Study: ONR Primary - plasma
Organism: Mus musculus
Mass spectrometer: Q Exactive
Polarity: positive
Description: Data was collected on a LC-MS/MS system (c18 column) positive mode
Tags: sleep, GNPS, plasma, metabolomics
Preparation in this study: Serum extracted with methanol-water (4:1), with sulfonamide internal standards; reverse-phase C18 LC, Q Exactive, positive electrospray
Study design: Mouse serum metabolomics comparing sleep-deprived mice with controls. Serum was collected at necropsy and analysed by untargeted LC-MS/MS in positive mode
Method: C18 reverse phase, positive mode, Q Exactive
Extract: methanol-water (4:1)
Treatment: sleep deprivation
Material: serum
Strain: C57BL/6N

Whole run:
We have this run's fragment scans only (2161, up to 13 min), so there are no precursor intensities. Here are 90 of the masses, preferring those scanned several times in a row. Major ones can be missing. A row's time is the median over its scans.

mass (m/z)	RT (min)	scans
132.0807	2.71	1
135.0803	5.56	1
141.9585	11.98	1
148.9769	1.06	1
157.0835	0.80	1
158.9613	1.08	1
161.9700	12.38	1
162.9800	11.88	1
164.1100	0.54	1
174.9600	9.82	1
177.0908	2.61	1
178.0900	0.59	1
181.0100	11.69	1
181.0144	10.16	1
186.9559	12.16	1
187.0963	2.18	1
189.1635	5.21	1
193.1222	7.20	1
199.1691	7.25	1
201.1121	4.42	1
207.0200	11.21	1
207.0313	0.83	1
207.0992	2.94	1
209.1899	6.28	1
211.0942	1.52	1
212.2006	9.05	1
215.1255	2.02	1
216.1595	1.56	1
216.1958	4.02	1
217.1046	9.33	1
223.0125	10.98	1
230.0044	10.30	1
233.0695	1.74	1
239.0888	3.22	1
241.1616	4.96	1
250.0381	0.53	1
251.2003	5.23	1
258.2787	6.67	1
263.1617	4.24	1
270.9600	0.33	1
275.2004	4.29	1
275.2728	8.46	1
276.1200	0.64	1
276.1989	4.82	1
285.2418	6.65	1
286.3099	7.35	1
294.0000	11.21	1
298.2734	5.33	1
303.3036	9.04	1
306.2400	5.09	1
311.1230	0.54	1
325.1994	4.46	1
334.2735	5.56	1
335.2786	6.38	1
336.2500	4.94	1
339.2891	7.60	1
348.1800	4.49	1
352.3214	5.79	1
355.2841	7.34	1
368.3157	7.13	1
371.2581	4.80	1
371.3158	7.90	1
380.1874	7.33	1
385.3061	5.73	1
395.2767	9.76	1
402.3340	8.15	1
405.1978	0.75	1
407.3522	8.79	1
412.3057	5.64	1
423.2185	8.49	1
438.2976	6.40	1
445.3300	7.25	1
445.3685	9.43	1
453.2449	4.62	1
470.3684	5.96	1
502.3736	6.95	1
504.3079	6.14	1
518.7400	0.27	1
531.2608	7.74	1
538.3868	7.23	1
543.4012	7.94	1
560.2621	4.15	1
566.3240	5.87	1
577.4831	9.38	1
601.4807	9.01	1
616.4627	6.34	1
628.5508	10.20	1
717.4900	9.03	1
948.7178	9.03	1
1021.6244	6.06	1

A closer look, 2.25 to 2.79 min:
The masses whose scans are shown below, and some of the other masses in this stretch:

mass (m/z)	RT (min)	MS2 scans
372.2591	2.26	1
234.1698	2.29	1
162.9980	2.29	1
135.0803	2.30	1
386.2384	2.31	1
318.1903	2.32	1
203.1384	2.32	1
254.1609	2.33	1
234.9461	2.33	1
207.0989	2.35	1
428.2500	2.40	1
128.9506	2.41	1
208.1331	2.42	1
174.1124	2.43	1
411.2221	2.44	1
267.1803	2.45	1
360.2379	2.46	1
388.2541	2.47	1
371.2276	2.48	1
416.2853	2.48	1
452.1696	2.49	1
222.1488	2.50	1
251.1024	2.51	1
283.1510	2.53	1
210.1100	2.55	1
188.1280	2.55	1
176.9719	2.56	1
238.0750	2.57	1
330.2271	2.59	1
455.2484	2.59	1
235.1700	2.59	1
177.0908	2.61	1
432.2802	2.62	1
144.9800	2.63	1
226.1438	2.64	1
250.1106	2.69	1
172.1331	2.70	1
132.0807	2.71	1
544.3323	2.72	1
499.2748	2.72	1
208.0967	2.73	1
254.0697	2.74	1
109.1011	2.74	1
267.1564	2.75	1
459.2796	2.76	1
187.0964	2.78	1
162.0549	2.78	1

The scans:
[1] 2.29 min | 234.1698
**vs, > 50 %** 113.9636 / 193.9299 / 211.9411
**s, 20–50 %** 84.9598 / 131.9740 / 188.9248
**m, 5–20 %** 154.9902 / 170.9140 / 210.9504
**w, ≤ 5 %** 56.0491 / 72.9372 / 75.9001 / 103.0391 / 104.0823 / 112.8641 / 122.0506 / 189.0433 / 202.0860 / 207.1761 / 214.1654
Reads as inorganic or metal-containing ion.

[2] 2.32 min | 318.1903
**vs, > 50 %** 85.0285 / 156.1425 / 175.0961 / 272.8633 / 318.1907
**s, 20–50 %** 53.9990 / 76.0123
Best ion formula, uncertain: C15H28NO6+. A better scan would help confirm this.

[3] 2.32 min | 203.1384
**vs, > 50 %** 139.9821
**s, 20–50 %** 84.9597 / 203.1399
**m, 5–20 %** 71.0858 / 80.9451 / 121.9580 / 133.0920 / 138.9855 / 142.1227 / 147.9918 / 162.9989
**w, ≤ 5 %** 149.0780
Best ion formula, uncertain: C9H19N2O3+. The call may need more than this one scan. Some main peaks are unassigned, so the spectrum may be mixed.

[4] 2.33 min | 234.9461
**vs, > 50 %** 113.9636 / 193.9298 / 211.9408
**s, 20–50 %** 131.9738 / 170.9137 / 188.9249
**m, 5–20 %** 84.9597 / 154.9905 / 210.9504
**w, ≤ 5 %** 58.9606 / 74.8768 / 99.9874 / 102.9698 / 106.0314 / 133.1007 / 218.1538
Reads as inorganic or metal-containing ion.

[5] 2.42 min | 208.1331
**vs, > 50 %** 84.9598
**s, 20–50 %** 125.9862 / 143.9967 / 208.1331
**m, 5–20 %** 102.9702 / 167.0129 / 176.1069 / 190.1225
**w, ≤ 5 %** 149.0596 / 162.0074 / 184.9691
Composition C12H18NO2+; not identified further. A better scan would help confirm this. Some main peaks are unassigned, so the spectrum may be mixed.

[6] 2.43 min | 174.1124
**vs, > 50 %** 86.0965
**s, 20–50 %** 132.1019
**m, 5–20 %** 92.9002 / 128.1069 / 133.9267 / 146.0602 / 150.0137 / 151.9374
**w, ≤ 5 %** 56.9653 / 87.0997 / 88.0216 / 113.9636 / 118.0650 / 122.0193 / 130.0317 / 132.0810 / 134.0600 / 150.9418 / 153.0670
Likely formula C8H15NO3 ([M+H]+, ion C8H16NO3+). A better scan would help confirm this.
Peak assignments: m/z 86.0965 C5H12N+ loss of C3H4O3; m/z 128.1069 C7H14NO+ loss of CH2O2; m/z 132.1019 C6H14NO2+ loss of C2H2O
Ranked candidates for C8H15NO3 [M+H]+: N-acetyl-l-leucine, CC(=O)NC(CC(C)C)C(=O)O 32%; N-Acetyl-allo-isoleucine, CCC(C)C(NC(C)=O)C(=O)O 18%; N-acetyl-d-norleucine, CCCCC(NC(C)=O)C(=O)O 6%; not listed 44%

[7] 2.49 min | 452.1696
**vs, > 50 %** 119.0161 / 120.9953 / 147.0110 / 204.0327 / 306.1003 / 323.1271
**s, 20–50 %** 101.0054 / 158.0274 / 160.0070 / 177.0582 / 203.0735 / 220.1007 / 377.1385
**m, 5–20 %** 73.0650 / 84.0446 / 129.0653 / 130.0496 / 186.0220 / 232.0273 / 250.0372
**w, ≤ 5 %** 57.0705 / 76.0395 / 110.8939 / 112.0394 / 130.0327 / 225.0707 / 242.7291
Mass differences fit C2H5NO2 to 377.1385, C5H7NO3 to 323.1271. Formula candidates: C17H30N3O9S+, score 0.67. If right, neutral C17H29N3O9S, [M+H]+. Under C17H30N3O9S+: fragment formulas: 377.1385 C15H25N2O7S+, 323.1271 C12H23N2O6S+, 306.1003 C12H20NO6S+, 250.0372 C8H12NO6S+, 232.0273 C8H10NO5S+, 225.0707 C6H13N2O7+, 220.1007 C9H18NO3S+, 204.0327 C7H10NO4S+, 203.0735 C9H15O3S+, 186.0220 C7H8NO3S+, 177.0582 C7H13O3S+, 160.0070 C5H6NO3S+, 158.0274 C6H8NO2S+, 147.0110 C5H7O3S+, 130.0496 C5H8NO3+, 129.0653 C5H9N2O2+, 120.9953 C3H5O3S+, 119.0161 C4H7O2S+, 101.0054 C4H5OS+, 84.0446 C4H6NO+, 76.0395 C2H6NO2+, 73.0650 C4H9O+. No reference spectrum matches.

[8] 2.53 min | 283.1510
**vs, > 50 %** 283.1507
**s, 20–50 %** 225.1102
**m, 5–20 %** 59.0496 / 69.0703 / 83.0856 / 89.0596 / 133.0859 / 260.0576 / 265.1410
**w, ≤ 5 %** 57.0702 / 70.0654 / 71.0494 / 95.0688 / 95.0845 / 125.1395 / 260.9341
Mass differences fit H2O to 265.1410. Low-mass fragments fit 133.0859 C6H13O3+, 89.0596 C4H9O2+, 83.0856 C6H11+, 71.0494 C4H7O+, 70.0654 C4H8N+, 69.0703 C5H9+, 59.0496 C3H7O+, 57.0702 C4H9+. No formula scored well. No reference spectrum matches.

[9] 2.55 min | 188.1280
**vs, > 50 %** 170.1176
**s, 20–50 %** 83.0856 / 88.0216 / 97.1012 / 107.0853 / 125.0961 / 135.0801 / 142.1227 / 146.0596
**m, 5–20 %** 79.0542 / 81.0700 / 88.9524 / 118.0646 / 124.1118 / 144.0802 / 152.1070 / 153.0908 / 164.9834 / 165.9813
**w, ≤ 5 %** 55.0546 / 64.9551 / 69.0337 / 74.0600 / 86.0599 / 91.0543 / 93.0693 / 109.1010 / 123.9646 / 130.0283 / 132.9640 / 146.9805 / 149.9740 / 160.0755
Tentatively 9-amino-9-oxononanoic acid, NC(=O)CCCCCCCC(=O)O (C9H17NO3, [M+H]+).
Peak assignments: m/z 55.0546 C4H7+; m/z 74.0600 C3H8NO+; m/z 79.0542 C6H7+; m/z 81.0700 C6H9+; m/z 83.0856 C6H11+; m/z 86.0599 C4H8NO+; m/z 91.0543 C7H7+; m/z 93.0693 C7H9+; m/z 97.1012 C7H13+ loss of C2H5NO3; m/z 107.0853 C8H11+; m/z 109.1010 C8H13+ loss of CH5NO3; m/z 118.0646 C8H8N+; m/z 124.1118 C8H14N+ loss of CH2O2 + H2O; m/z 125.0961 C8H13O+ loss of CH5NO2; m/z 135.0801 C9H11O+ loss of 2 H2O + NH3; m/z 142.1227 C8H16NO+ loss of CH2O2; m/z 152.1070 C9H14NO+ loss of 2 H2O; m/z 153.0908 C9H13O2+ loss of H2O + NH3; m/z 170.1176 C9H16NO2+ loss of H2O
Ranked candidates for C9H17NO3 [M+H]+: 9-amino-9-oxononanoic acid, NC(=O)CCCCCCCC(=O)O 50%; 8-amino-7-oxononanoic acid, CC(N)C(=O)CCCCCC(=O)O 7%; 8-amino-2-methyl-8-oxooctanoic acid, CC(CCCCCC(N)=O)C(=O)O 5%; not listed 38%

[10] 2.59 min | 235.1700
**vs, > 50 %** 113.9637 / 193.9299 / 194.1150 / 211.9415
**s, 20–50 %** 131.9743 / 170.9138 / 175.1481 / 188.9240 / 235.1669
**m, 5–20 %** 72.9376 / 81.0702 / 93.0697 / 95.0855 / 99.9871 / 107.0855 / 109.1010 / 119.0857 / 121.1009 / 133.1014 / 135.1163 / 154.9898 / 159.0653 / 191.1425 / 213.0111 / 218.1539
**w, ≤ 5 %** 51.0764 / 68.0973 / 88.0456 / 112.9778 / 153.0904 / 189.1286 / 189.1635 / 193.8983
Mass differences fit C2H4O2 to 175.1481. Low-mass fragments fit 135.1163 C10H15+, 133.1014 C10H13+, 121.1009 C9H13+, 119.0857 C9H11+, 109.1010 C8H13+, 107.0855 C8H11+, 95.0855 C7H11+, 93.0697 C7H9+, 81.0702 C6H9+. No formula scored well. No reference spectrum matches.

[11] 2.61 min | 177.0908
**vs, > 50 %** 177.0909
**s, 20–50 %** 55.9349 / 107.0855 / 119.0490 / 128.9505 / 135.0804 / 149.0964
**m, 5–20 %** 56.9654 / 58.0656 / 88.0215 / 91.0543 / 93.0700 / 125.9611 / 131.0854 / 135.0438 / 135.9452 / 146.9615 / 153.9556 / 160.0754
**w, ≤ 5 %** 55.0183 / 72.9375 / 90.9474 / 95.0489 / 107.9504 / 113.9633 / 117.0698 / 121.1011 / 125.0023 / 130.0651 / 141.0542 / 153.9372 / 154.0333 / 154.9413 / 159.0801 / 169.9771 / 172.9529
Composition C11H13O2+; not identified further. Another ion of the same compound would help confirm this.

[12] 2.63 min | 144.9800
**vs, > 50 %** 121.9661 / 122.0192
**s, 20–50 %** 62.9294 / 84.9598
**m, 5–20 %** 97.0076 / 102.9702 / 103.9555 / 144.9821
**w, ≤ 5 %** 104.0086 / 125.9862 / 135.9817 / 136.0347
Reads as inorganic or metal-containing ion.

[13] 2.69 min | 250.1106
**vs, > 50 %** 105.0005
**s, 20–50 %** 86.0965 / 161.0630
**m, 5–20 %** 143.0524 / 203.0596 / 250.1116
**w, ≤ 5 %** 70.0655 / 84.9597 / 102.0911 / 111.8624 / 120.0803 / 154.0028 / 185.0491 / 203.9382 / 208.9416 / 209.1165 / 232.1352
Likely formula C10H19NO4S ([M+H]+, ion C10H20NO4S+). Likely class: Carboxylic acids and derivatives.
Peak assignments: m/z 70.0655 C4H8N+; m/z 86.0965 C5H12N+; m/z 105.0005 C3H5O2S+; m/z 143.0524 C7H11OS+; m/z 161.0630 C7H13O2S+ loss of C3H7NO2; m/z 250.1116 precursor
Ranked candidates for C10H19NO4S [M+H]+: 2-amino-3-(3-butoxy-3-oxopropyl)sulfanylpropanoic acid, CCCCOC(=O)CCSCC(N)C(=O)O 46%; NC(CSCCCCCCC(=O)O)C(=O)O (in silico) 5%; not listed 49%

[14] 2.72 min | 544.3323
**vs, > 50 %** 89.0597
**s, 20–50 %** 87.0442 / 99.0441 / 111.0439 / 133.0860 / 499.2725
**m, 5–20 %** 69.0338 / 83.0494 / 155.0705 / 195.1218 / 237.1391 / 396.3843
Best ion formula, uncertain: C24H50NO12+.
Peak assignments: m/z 69.0338 C4H5O+; m/z 83.0494 C5H7O+; m/z 87.0442 C4H7O2+; m/z 89.0597 C4H9O2+; m/z 99.0441 C5H7O2+; m/z 111.0439 C6H7O2+; m/z 133.0860 C6H13O3+; m/z 155.0705 C8H11O3+; m/z 195.1218 C8H19O5+

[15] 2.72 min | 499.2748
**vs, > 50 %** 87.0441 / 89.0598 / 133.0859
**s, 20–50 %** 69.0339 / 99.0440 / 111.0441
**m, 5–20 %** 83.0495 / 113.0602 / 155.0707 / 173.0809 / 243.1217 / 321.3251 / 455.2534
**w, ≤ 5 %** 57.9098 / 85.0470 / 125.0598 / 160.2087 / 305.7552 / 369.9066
Likely formula C22H42O12 ([M+H]+, ion C22H43O12+).
Peak assignments: m/z 69.0339 C4H5O+; m/z 83.0495 C5H7O+; m/z 87.0441 C4H7O2+; m/z 89.0598 C4H9O2+; m/z 99.0440 C5H7O2+; m/z 111.0441 C6H7O2+; m/z 113.0602 C6H9O2+; m/z 125.0598 C7H9O2+; m/z 133.0859 C6H13O3+; m/z 155.0707 C8H11O3+; m/z 173.0809 C8H13O4+; m/z 243.1217 C12H19O5+
Ranked candidates for C22H42O12 [M+H]+: OCCOCCOCCOCCOC1COC2C(OCCOCCOCCOCCO)COC12 43%; O=C(CCCCC(=O)OCCOCCOCCOCCO)OCCOCCOCCOCCO 11%; not listed 46%

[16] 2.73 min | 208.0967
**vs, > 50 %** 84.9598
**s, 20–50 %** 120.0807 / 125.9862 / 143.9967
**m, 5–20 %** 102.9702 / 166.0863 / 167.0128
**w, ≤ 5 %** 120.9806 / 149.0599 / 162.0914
Composition C11H14NO3+; not identified further. A better scan would help confirm this. Some main peaks are unassigned, so the spectrum may be mixed.

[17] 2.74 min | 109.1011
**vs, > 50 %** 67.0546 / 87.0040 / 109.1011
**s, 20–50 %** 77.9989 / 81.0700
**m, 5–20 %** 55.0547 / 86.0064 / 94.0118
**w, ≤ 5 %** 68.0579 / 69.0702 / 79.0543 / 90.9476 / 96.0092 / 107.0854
Composition C8H13+; not identified further. May be an in-source fragment.
Peak assignments: m/z 55.0547 C4H7+ loss of C4H6; m/z 67.0546 C5H7+ loss of C3H6; m/z 79.0543 C6H7+ loss of C2H6; m/z 81.0700 C6H9+ loss of C2H4; m/z 109.1011 precursor

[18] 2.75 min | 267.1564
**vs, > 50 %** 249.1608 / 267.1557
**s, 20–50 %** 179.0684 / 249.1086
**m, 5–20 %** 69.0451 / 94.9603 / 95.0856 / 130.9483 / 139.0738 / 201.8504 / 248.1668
Composition C13H24NaO4+; not identified further. Another ion of the same compound would help confirm this.

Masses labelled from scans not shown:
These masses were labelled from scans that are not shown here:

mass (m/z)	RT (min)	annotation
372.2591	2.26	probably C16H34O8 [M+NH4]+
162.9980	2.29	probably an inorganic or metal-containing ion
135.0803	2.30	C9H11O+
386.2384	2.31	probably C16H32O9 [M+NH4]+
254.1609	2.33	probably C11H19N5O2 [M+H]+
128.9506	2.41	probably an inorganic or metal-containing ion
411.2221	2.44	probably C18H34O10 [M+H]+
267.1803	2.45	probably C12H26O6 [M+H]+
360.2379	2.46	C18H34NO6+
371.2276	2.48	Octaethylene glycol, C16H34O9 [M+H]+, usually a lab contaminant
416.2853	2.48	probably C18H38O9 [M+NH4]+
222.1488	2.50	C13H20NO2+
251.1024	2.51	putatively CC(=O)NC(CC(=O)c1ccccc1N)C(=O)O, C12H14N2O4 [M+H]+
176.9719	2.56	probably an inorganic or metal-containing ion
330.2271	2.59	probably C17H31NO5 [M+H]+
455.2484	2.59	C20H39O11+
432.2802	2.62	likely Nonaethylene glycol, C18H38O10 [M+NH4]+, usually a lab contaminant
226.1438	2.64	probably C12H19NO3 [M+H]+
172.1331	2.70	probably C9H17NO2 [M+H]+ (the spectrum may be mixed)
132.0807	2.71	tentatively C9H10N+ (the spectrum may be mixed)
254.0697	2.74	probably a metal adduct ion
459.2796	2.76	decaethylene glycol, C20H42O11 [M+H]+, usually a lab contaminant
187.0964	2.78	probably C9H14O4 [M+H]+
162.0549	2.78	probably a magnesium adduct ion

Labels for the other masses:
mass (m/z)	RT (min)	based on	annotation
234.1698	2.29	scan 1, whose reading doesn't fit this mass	unlabelled
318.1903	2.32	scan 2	tentatively C15H28NO6+
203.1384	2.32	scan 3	tentatively C9H19N2O3+ (the spectrum may be mixed)
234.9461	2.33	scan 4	probably an inorganic or metal-containing ion
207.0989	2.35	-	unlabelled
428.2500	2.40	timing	probably [M+NH4]+ of the molecule that gives 411.2221 (C18H34O10)
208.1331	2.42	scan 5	probably C12H18NO2+ (the spectrum may be mixed)
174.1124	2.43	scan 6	probably C8H15NO3 [M+H]+
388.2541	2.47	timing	probably [M+NH4]+ of the molecule that gives 371.2276 (Octaethylene glycol), usually a lab contaminant
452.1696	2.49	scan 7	unlabelled
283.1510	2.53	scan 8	unlabelled
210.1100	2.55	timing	probably [M+Na]+ of the molecule that gives 188.1280 (tentatively 9-amino-9-oxononanoic acid)
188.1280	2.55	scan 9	tentatively 9-amino-9-oxononanoic acid, C9H17NO3 [M+H]+
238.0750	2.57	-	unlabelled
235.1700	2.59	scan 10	unlabelled
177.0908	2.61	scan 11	probably C11H13O2+
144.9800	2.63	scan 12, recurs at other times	probably an inorganic or metal-containing ion (perhaps background, or a peak's tail)
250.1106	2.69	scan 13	probably C10H19NO4S [M+H]+
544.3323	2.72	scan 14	tentatively C24H50NO12+
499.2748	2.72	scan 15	probably C22H42O12 [M+H]+
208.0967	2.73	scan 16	probably C11H14NO3+ (the spectrum may be mixed)
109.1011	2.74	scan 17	C8H13+
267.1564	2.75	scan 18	probably C13H24NaO4+

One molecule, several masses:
- At 2.44 min, 2 masses probably come from one molecule, C18H34O10: 411.2221 [M+H]+ and 428.2500 [M+NH4]+.
- At 2.48 min, 2 masses probably come from one molecule, Octaethylene glycol (C16H34O9), usually a lab contaminant: 371.2276 [M+H]+ and 388.2541 [M+NH4]+.
- At 2.55 min, 2 masses probably come from one molecule, tentatively 9-amino-9-oxononanoic acid (C9H17NO3): 188.1280 [M+H]+ and 210.1100 [M+Na]+.